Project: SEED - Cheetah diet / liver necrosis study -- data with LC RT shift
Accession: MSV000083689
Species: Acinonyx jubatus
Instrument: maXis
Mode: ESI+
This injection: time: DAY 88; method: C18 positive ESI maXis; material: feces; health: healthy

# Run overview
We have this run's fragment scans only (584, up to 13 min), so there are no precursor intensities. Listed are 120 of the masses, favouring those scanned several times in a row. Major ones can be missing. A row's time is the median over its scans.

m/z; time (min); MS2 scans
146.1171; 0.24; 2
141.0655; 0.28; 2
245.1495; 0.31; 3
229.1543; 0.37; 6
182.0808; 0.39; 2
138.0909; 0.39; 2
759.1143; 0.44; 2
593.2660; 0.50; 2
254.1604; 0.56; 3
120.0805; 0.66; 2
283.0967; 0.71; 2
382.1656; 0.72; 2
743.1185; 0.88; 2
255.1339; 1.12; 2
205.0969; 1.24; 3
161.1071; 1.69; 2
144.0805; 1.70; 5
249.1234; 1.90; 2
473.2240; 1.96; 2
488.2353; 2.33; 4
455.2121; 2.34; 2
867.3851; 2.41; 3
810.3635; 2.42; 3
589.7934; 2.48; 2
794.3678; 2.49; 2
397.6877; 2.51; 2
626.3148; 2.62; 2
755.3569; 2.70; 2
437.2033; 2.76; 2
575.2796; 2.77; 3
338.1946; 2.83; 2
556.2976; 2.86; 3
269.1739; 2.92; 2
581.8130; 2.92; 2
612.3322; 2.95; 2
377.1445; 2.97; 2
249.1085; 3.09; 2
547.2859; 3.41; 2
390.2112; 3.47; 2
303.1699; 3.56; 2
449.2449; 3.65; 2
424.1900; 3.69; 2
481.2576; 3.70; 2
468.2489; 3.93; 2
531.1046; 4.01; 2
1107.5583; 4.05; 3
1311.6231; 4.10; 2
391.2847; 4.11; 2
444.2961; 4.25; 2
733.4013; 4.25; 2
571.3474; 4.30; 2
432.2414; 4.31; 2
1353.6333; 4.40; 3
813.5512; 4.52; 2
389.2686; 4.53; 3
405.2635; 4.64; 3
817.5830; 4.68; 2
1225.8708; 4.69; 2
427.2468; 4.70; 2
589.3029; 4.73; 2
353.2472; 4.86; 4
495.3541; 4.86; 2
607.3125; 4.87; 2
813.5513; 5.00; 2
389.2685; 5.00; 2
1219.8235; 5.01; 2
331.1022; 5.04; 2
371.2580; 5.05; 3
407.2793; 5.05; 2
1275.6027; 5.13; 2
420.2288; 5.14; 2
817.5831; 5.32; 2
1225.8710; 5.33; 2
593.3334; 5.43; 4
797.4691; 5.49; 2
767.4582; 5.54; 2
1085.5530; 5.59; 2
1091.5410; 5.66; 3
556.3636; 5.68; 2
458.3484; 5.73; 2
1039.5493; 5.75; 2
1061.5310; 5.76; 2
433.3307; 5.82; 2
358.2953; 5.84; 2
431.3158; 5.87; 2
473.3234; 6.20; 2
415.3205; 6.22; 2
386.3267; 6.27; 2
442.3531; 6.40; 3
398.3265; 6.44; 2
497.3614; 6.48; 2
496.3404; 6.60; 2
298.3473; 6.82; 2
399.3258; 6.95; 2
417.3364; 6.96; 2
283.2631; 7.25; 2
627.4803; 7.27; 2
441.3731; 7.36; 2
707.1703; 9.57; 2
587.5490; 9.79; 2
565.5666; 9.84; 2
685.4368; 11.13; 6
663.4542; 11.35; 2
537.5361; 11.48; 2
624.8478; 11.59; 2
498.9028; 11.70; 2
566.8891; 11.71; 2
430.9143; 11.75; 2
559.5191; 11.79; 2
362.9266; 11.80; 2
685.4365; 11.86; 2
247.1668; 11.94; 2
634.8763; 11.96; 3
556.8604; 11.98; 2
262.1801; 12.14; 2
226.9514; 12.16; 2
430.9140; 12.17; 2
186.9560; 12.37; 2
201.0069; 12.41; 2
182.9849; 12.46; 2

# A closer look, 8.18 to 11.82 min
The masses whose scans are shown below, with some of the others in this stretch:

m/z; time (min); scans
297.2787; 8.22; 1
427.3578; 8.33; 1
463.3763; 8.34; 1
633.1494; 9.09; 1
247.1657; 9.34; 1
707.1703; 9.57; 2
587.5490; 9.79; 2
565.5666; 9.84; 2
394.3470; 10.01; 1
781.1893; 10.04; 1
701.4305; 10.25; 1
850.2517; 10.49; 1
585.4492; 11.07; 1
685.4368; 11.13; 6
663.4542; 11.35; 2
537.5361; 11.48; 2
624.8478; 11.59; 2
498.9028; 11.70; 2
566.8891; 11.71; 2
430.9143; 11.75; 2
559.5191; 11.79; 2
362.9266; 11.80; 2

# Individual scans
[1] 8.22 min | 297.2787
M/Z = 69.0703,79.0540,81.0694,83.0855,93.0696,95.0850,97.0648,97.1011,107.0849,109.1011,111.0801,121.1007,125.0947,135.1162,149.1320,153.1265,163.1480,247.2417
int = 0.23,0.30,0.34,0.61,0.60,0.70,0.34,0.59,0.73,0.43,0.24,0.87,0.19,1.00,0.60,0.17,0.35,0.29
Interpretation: Likely formula C19H36O2 ([M+H]+, ion C19H37O2+). (p = 0.83).
Peak formulas, by exact mass: m/z 69.0703 C5H9+; m/z 79.0540 C6H7+; m/z 81.0694 C6H9+; m/z 83.0855 C6H11+; m/z 93.0696 C7H9+; m/z 95.0850 C7H11+; m/z 97.0648 C6H9O+; m/z 97.1011 C7H13+; m/z 107.0849 C8H11+; m/z 109.1011 C8H13+; m/z 111.0801 C7H11O+; m/z 121.1007 C9H13+; m/z 135.1162 C10H15+; m/z 149.1320 C11H17+; m/z 153.1265 C10H17O+; m/z 163.1480 C12H19+; m/z 247.2417 C18H31+

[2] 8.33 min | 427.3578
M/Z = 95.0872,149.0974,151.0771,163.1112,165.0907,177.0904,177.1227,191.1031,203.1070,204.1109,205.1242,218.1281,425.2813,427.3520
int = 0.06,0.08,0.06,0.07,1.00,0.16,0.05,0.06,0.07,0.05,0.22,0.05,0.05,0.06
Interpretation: Likely formula C29H46O2 ([M+H]+, ion C29H47O2+). This scan alone may not settle the call. (p = 0.70).
Peak formulas, by exact mass: m/z 163.1112 C11H15O+; m/z 165.0907 C10H13O2+; m/z 177.0904 C11H13O2+; m/z 203.1070 C13H15O2+; m/z 427.3520 C29H47O2+ precursor

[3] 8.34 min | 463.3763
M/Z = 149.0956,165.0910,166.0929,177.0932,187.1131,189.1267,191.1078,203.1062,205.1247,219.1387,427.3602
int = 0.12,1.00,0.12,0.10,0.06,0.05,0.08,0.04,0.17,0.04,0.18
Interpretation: Candidate ion formulas, none certain: C29H51O4+ 0.23.

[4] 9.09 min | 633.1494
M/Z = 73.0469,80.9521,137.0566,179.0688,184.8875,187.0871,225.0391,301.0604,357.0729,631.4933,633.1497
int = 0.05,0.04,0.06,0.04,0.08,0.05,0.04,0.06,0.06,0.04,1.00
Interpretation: Reads as siloxane background ion. This scan alone may not settle the call. (p = 0.93)

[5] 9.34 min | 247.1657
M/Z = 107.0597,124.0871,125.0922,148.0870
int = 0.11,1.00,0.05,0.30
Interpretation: Best ion formula, uncertain: C12H19N6+. (p = 0.74).
Peak formulas, by exact mass: m/z 107.0597 C6H7N2+; m/z 124.0871 C6H10N3+; m/z 148.0870 C8H10N3+ loss of C4H9N3

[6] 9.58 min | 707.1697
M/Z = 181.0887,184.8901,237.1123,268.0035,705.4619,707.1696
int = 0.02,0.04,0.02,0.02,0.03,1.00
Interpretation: Reads as siloxane background ion. This scan alone may not settle the call. (p = 0.93)

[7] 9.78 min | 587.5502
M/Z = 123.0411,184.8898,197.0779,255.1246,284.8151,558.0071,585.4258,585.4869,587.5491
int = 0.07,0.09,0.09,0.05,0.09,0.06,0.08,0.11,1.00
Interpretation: Ion formula C36H72N2NaO2+; adduct and structure open. This ion alone may not settle the call.

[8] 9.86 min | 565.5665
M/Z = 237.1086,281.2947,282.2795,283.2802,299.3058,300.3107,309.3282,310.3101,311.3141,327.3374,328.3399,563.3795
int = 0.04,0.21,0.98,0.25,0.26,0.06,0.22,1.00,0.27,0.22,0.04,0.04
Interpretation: Best ion formula, uncertain: C36H73N2O2+. This spectrum alone may not be enough to confirm it. (p = 0.83).
Peak formulas, by exact mass: m/z 281.2947 C18H37N2+; m/z 282.2795 C18H36NO+; m/z 299.3058 C18H39N2O+; m/z 310.3101 C20H40NO+; m/z 327.3374 C20H43N2O+
Structure candidates for C36H72N2O2 [M+H]+, most likely first: N-[2-(hexadecanoylamino)ethyl]octadecanamide, CCCCCCCCCCCCCCCCCC(=O)NCCNC(=O)CCCCCCCCCCCCCCC, p=0.11; CCCCCCCCCCCCCCCC(=O)NCCN(CC)C(=O)CCCCCCCCCCCCCCC (in silico), p=0.05; something else, p=0.84

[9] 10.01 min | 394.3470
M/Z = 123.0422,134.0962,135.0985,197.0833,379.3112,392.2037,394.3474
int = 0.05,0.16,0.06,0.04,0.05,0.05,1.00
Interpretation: Ion formula C28H44N+; adduct and structure open. This scan alone may not settle the call.

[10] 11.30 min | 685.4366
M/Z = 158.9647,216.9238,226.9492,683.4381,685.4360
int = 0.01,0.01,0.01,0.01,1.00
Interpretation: Best ion formula, uncertain: C42H63NaO4P+. This scan alone may not settle the call.

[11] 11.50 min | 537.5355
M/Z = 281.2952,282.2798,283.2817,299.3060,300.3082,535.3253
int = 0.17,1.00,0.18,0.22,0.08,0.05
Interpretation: Likely formula C34H68N2O2 ([M+H]+, ion C34H69N2O2+). This scan alone may not settle the call. (p = 0.73).
Peak formulas, by exact mass: m/z 281.2952 C18H37N2+; m/z 282.2798 C18H36NO+; m/z 299.3060 C18H39N2O+
Structure candidates for C34H68N2O2 [M+H]+, most likely first: N-[2-(hexadecanoylamino)ethyl]hexadecanamide, CCCCCCCCCCCCCCCC(=O)NCCNC(=O)CCCCCCCCCCCCCCC, p=0.32; 2-hexyl-N-[2-(2-hexyldecanoylamino)ethyl]decanamide, CCCCCCCCC(CCCCCC)C(=O)NCCNC(=O)C(CCCCCC)CCCCCCCC, p=0.05; something else, p=0.63

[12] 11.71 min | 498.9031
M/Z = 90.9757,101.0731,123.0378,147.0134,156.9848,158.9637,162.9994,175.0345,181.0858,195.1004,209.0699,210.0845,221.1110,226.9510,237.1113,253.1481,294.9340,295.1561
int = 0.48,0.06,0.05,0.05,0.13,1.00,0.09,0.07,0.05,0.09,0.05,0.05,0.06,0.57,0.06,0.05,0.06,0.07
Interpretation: Reads as salt cluster ion. (p = 0.96)

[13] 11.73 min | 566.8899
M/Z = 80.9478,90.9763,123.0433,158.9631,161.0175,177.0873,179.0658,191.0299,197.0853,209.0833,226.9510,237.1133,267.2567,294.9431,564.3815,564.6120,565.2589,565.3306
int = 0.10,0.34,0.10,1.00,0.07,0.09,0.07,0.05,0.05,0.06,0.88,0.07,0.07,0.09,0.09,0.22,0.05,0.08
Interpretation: Reads as salt cluster ion. (p = 0.80)

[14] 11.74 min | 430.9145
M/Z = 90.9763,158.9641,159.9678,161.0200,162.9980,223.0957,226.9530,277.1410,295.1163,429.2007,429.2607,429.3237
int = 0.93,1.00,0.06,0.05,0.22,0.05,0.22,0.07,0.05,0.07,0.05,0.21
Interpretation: Reads as salt cluster ion. (p = 0.84)

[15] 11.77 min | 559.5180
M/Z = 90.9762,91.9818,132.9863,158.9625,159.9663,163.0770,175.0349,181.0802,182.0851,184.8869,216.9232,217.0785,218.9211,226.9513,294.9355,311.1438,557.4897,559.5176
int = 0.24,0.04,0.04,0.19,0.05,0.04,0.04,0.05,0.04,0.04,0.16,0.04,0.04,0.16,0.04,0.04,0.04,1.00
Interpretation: Reads as inorganic or metal-containing ion. (p = 0.80)

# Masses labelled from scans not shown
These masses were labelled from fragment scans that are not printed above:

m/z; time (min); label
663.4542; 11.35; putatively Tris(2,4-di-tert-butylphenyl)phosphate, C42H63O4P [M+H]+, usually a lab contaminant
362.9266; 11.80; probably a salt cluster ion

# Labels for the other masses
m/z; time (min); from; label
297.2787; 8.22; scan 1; probably C19H36O2 [M+H]+
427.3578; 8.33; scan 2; probably C29H46O2 [M+H]+
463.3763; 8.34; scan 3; unlabelled
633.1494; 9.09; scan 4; probably a siloxane background ion
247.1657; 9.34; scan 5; tentatively C12H19N6+
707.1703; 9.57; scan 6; probably a siloxane background ion
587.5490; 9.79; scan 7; probably C36H72N2NaO2+
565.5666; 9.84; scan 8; tentatively C36H73N2O2+
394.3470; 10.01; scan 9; probably C28H44N+
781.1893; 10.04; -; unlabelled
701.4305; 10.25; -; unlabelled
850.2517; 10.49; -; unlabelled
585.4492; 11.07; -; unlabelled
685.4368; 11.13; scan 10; tentatively C42H63NaO4P+
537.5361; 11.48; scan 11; probably C34H68N2O2 [M+H]+
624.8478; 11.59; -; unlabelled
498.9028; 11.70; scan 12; probably a salt cluster ion
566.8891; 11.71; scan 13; probably a salt cluster ion
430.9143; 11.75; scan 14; probably a salt cluster ion
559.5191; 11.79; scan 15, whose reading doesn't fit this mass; unlabelled